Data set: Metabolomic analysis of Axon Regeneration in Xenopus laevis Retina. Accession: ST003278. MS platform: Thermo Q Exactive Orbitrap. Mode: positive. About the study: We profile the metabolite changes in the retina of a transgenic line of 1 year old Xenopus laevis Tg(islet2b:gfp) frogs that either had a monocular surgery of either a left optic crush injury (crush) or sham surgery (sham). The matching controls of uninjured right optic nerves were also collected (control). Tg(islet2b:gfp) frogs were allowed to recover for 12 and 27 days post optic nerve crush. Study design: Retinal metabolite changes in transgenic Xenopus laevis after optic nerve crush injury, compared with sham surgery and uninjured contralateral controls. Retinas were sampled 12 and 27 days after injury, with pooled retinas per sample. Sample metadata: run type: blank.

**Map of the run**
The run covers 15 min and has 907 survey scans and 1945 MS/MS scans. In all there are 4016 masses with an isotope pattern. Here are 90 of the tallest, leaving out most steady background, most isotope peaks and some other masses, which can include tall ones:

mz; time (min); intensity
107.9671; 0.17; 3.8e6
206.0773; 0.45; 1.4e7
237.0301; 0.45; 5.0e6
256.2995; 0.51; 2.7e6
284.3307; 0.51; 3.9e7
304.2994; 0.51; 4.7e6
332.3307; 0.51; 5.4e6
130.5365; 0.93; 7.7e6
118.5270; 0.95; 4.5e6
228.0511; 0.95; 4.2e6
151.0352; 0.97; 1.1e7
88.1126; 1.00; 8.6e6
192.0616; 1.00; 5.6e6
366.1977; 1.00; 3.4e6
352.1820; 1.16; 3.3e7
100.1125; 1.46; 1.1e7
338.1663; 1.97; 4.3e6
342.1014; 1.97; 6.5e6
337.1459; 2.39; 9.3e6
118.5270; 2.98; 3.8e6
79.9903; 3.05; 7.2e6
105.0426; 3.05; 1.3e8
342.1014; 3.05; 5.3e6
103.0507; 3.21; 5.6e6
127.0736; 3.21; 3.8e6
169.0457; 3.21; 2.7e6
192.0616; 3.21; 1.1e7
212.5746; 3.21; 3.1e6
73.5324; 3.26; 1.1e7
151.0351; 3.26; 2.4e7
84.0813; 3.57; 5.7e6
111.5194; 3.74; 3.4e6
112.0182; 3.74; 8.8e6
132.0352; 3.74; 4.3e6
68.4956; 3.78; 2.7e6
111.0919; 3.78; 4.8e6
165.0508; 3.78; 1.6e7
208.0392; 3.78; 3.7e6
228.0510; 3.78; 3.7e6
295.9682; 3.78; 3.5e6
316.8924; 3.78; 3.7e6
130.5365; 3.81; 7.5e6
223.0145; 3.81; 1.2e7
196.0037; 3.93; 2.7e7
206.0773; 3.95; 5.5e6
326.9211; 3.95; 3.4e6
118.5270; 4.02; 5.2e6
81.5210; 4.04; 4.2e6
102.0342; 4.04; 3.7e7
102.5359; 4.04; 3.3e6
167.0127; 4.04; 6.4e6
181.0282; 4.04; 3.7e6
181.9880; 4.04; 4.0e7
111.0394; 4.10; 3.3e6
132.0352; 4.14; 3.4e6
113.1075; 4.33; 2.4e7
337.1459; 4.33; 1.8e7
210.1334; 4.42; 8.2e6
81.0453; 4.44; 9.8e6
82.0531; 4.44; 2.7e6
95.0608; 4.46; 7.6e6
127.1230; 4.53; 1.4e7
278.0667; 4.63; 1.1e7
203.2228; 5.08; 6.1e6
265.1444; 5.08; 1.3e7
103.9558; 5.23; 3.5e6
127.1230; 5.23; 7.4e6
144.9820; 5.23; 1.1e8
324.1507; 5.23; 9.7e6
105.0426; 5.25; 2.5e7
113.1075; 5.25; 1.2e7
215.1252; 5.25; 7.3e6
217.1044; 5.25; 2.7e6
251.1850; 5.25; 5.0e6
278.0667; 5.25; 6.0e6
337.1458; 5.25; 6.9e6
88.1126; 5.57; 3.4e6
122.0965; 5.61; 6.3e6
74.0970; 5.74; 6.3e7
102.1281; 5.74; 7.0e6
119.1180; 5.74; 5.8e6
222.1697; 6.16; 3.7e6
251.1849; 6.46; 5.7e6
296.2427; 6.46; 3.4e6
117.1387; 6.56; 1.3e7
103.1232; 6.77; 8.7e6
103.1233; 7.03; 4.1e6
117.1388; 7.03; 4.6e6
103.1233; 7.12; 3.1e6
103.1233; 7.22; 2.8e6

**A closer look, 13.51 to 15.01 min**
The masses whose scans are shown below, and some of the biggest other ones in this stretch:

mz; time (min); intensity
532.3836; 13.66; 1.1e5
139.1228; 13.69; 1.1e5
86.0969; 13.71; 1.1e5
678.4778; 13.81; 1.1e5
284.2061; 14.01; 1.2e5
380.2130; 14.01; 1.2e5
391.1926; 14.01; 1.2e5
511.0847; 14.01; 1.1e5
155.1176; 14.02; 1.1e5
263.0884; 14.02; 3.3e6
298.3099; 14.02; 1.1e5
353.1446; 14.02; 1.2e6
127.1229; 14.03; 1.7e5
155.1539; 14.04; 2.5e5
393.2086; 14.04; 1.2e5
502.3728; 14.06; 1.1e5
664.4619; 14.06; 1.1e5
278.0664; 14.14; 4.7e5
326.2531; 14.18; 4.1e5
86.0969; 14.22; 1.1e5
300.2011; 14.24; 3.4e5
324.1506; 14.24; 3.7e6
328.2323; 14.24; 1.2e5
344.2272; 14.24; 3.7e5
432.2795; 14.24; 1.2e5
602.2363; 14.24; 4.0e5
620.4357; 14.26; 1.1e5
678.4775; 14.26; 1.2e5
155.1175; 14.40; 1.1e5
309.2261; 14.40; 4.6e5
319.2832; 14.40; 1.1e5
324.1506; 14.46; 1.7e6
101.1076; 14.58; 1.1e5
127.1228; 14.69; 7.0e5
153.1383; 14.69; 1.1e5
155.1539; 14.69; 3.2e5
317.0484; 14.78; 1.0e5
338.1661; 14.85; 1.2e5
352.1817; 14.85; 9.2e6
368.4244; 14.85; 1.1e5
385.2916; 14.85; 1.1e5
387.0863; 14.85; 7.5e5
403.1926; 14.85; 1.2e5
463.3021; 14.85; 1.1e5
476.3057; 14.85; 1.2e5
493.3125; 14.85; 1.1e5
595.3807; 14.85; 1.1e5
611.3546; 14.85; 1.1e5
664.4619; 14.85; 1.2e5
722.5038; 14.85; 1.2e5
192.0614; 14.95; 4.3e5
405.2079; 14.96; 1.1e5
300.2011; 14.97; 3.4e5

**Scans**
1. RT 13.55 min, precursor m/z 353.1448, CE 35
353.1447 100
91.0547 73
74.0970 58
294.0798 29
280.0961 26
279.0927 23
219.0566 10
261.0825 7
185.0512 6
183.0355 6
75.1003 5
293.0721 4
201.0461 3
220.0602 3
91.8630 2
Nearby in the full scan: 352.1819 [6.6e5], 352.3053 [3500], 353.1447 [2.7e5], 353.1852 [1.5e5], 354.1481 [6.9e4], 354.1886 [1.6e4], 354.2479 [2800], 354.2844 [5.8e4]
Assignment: Best ion formula, uncertain: C25H22P+.

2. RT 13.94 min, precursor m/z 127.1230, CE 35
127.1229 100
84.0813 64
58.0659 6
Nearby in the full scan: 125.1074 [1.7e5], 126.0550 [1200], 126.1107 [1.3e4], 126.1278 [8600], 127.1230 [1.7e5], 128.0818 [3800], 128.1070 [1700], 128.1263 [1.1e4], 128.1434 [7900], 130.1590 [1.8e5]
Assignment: C7H15N2+; most likely C7H14N2 as [M+H]+. No structure assigned. Estimated probability 0.71.
Peak formulas, by exact mass:
  58.0659 C3H8N+ loss of C4H7N
  84.0813 C5H10N+ loss of C2H5N
  127.1229 precursor

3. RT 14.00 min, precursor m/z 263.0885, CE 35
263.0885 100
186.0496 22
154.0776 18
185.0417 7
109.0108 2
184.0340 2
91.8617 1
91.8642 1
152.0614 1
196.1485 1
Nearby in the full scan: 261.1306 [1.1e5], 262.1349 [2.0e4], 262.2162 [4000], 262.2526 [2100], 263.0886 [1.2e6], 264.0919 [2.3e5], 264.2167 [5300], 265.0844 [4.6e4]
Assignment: Tentatively triphenylsulfonium, c1ccc([S+](c2ccccc2)c2ccccc2)cc1 or a related isomer (C18H15S, [M]+). Estimated probability 0.52.
Peak formulas, by exact mass:
  109.0108 C6H5S+
  154.0776 C12H10+•
  185.0417 C12H9S+ loss of C6H6
  186.0496 C12H10S+•
  263.0885 precursor
Candidates for C18H15S [M]+, with the chance of each:
  triphenylsulfonium, c1ccc([S+](c2ccccc2)c2ccccc2)cc1: 0.41
  none of these: 0.59

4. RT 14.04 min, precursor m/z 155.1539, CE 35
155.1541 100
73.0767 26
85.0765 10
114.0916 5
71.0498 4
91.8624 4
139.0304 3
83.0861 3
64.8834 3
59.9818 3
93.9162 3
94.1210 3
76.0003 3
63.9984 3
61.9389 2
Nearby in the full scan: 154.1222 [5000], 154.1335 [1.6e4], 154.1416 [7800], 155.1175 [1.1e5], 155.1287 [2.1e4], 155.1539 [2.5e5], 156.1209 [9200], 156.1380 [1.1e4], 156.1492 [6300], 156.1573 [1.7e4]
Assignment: Best ion formula, uncertain: C9H19N2+. This spectrum alone may not be enough to confirm it. Estimated probability 0.84.
Peak formulas, by exact mass:
  73.0767 C3H9N2+ loss of C6H10
  83.0861 C6H11+ loss of C3H8N2
  85.0765 C4H9N2+ loss of C5H10
  155.1541 precursor
Candidates for C9H18N2 [M+H]+, with the chance of each:
  N'-cyclohexyl-N,N-dimethylmethanimidamide, CN(C)C=NC1CCCCC1: 0.10
  N'-cyclohexylpropanimidamide, CCC(N)=NC1CCCCC1: 0.08
  none of these: 0.82

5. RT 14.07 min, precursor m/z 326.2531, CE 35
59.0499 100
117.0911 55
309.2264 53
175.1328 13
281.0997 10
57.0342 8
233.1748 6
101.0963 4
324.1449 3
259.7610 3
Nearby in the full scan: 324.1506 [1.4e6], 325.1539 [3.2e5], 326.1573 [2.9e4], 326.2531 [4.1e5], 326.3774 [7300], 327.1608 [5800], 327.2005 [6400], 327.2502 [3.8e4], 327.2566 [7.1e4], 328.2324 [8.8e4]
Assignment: [M+NH4]+ of C15H32O6; probably PPG (5), CC(O)COC(C)COC(C)COC(C)COC(C)CO or a near isomer. Estimated probability 0.88. Class: Organooxygen compounds.
Peak formulas, by exact mass:
  57.0342 C3H5O+
  59.0499 C3H7O+
  117.0911 C6H13O2+
  175.1328 C9H19O3+
  233.1748 C12H25O4+
Candidates for C15H32O6 [M+NH4]+, with the chance of each:
  PPG (5), CC(O)COC(C)COC(C)COC(C)COC(C)CO: 0.35
  OCCCOCCCOCCCOCCCOCCCO: 0.09
  CC(O)COCC(C)OC(C)COCC(C)OC(C)CO: 0.03
  none of these: 0.53

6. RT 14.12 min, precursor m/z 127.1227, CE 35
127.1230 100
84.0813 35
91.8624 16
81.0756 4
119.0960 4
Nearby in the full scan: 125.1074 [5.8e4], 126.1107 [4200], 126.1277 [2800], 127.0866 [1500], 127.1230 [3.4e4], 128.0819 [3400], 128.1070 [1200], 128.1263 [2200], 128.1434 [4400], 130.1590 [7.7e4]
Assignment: C7H15N2+; most likely C7H14N2 as [M+H]+. No structure assigned. Estimated probability 0.80.
Peak formulas, by exact mass:
  84.0813 C5H10N+ loss of C2H5N
  127.1230 precursor

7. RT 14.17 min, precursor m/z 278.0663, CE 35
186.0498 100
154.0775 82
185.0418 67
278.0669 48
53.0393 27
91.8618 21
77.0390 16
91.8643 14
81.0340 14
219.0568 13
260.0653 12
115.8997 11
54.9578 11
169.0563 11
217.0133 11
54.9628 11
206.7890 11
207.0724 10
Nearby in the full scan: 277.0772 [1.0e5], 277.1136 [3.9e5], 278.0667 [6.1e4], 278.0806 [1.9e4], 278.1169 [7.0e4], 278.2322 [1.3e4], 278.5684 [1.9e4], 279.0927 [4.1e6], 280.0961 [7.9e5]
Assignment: Low-mass fragments fit 81.0340 C5H5O+, 77.0390 C6H5+. No confident formula. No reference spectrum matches. The spectrum may be mixed.

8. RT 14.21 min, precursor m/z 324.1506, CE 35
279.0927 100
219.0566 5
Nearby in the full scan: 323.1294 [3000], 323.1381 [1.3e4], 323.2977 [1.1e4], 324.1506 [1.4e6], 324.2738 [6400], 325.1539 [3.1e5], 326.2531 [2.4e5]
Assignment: Best ion formula, uncertain: C20H23NOP+.

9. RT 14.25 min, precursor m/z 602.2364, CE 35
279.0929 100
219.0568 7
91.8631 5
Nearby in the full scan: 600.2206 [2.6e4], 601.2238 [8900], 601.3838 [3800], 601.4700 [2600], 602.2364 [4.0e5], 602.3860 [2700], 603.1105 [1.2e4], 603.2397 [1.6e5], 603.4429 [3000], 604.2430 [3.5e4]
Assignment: No confident formula. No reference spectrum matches.

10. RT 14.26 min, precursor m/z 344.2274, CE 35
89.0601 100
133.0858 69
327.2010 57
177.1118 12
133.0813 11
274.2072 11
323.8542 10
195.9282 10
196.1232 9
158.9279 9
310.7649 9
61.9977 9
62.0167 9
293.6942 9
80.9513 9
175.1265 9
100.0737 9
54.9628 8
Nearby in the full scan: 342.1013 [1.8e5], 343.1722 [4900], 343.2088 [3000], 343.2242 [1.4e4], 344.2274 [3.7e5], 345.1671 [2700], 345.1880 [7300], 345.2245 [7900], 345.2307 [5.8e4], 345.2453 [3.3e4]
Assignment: Likely heptaethylene glycol, OCCOCCOCCOCCOCCOCCOCCO (C14H30O8, [M+NH4]+). Estimated probability 0.84.
Peak formulas, by exact mass:
  89.0601 C4H9O2+
  133.0858 C6H13O3+
  177.1118 C8H17O4+
  327.2010 C14H31O8+ loss of NH3
Candidates for C14H30O8 [M+NH4]+, with the chance of each:
  heptaethylene glycol, OCCOCCOCCOCCOCCOCCOCCO: 0.84
  none of these: 0.16

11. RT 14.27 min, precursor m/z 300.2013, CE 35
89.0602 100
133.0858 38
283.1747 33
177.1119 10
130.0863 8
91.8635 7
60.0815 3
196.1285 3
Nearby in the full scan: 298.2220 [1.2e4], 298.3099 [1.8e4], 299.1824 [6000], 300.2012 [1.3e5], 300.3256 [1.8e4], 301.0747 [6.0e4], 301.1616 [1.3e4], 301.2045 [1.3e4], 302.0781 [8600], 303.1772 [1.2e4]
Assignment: C12H26O7, seen as [M+NH4]+; assigned to Hexaethylene glycol, OCCOCCOCCOCCOCCOCCO. Estimated probability 0.93. Class: Organooxygen compounds.
Peak formulas, by exact mass:
  89.0602 C4H9O2+
  133.0858 C6H13O3+
  283.1747 C12H27O7+ loss of NH3
Candidates for C12H26O7 [M+NH4]+, with the chance of each:
  Hexaethylene glycol, OCCOCCOCCOCCOCCOCCO: 0.93
  none of these: 0.07

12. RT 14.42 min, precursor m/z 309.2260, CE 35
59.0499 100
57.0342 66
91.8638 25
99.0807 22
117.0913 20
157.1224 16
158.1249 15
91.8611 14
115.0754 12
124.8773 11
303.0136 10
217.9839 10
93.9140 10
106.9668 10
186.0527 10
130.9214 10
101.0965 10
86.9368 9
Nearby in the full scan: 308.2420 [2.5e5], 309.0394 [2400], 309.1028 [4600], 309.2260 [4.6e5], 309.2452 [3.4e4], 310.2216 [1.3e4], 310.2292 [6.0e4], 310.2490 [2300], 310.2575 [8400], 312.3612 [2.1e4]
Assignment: Low-mass fragments fit 117.0913 C6H13O2+, 101.0965 C6H13O+, 99.0807 C6H11O+. No confident formula. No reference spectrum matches.

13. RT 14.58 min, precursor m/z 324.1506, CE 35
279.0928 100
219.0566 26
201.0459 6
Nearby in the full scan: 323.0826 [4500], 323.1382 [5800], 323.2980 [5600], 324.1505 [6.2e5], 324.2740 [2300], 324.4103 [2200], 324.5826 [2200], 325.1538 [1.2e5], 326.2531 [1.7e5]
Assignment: Best ion formula, uncertain: C20H23NOP+.

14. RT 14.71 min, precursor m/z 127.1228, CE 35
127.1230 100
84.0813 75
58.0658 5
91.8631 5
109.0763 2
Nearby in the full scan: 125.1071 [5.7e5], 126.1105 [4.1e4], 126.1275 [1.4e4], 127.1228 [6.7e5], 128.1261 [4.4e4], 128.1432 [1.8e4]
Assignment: C7H15N2+; most likely C7H14N2 as [M+H]+. No structure assigned. Estimated probability 0.71.
Peak formulas, by exact mass:
  58.0658 C3H8N+ loss of C4H7N
  84.0813 C5H10N+ loss of C2H5N
  127.1230 precursor

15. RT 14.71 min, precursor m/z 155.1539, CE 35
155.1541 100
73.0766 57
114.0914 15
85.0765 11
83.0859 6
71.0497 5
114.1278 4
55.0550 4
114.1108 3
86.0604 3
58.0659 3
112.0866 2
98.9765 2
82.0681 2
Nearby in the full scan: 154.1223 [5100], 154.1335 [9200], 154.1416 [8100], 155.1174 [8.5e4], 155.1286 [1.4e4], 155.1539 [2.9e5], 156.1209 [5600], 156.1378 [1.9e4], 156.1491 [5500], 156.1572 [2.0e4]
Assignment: Composition C9H19N2+; not identified further. Estimated probability 0.99.
Peak formulas, by exact mass:
  55.0550 C4H7+
  58.0659 C3H8N+ loss of C6H11N
  73.0766 C3H9N2+ loss of C6H10
  83.0859 C6H11+ loss of C3H8N2
  85.0765 C4H9N2+ loss of C5H10
  114.1278 C7H16N+ loss of C2H3N
  155.1541 precursor
Candidates for C9H18N2 [M+H]+, with the chance of each:
  N'-cyclohexyl-N,N-dimethylmethanimidamide, CN(C)C=NC1CCCCC1: 0.07
  N'-cyclohexylpropanimidamide, CCC(N)=NC1CCCCC1: 0.07
  N-cyclohexyl-N-methylethanimidamide, CC(=N)N(C)C1CCCCC1: 0.03
  none of these: 0.83

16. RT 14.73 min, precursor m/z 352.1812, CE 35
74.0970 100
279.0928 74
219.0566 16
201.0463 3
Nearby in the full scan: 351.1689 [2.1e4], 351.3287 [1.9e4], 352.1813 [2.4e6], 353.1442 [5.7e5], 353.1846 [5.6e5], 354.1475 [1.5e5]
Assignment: Ranked ion formulas (unconfirmed): C21H23FN3O+ 0.55. Top candidate: [M+H]+ of C21H22FN3O. If C21H23FN3O+: fragments: 279.0928 C17H12FN2O+, 74.0970 C4H12N+. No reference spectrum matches.

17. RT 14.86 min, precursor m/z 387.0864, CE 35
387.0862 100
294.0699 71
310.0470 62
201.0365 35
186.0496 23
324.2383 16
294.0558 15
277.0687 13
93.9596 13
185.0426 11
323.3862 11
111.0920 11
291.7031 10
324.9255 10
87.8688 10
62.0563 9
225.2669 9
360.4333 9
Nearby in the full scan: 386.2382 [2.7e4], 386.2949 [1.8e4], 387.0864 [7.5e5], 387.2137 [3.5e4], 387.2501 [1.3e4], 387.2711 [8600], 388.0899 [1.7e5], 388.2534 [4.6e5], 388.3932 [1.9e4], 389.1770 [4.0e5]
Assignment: Low-mass fragments fit 111.0920 C6H11N2+. No confident formula. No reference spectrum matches.

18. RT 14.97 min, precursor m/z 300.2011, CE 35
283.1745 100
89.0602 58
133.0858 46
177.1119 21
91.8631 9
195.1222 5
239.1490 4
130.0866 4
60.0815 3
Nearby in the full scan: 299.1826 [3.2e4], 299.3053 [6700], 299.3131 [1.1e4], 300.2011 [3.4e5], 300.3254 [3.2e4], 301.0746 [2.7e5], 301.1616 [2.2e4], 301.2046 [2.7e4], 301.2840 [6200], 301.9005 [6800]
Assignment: Composition C12H30NO7+; not identified further.

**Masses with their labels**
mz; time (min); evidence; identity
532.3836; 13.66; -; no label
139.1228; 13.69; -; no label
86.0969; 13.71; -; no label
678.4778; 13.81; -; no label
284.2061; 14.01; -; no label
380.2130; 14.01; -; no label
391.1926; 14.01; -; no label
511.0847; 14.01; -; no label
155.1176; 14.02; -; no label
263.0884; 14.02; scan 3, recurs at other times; tentatively triphenylsulfonium or an isomer, C18H15S [M]+ (perhaps background, or a peak's tail)
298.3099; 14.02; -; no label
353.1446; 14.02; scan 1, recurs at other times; tentatively C25H22P+ (perhaps background, or a peak's tail)
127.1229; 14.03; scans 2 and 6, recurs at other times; probably C7H14N2 [M+H]+ (perhaps background, or a peak's tail)
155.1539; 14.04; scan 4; tentatively C9H19N2+
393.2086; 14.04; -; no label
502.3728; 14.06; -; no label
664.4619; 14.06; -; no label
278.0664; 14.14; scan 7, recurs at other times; no label (perhaps background, or a peak's tail)
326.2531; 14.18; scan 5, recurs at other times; likely PPG (5) or an isomer, C15H32O6 [M+NH4]+, usually a lab contaminant (perhaps background, or a peak's tail)
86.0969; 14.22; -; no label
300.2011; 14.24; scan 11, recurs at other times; Hexaethylene glycol, C12H26O7 [M+NH4]+, usually a lab contaminant (perhaps background, or a peak's tail)
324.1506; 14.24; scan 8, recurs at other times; tentatively C20H23NOP+ (perhaps background, or a peak's tail)
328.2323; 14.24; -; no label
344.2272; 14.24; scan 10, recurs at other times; likely heptaethylene glycol, C14H30O8 [M+NH4]+, usually a lab contaminant (perhaps background, or a peak's tail)
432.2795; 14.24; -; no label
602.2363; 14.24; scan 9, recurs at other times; no label (perhaps background, or a peak's tail)
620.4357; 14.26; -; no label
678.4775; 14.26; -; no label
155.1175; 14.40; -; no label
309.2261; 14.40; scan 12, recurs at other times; no label (perhaps background, or a peak's tail)
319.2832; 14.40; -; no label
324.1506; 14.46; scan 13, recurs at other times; tentatively C20H23NOP+ (perhaps background, or a peak's tail)
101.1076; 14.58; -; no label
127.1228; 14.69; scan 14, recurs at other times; probably C7H14N2 [M+H]+ (perhaps background, or a peak's tail)
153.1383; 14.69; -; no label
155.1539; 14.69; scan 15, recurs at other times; C9H19N2+ (perhaps background, or a peak's tail)
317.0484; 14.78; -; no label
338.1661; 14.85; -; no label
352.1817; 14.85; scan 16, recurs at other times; no label (perhaps background, or a peak's tail)
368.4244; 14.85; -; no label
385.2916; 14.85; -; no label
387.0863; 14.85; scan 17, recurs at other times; no label (perhaps background, or a peak's tail)
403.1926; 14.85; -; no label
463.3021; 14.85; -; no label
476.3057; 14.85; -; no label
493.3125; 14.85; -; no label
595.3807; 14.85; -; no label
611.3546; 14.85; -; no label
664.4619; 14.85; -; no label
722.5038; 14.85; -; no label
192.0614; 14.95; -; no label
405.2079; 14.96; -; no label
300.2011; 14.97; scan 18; probably C12H30NO7+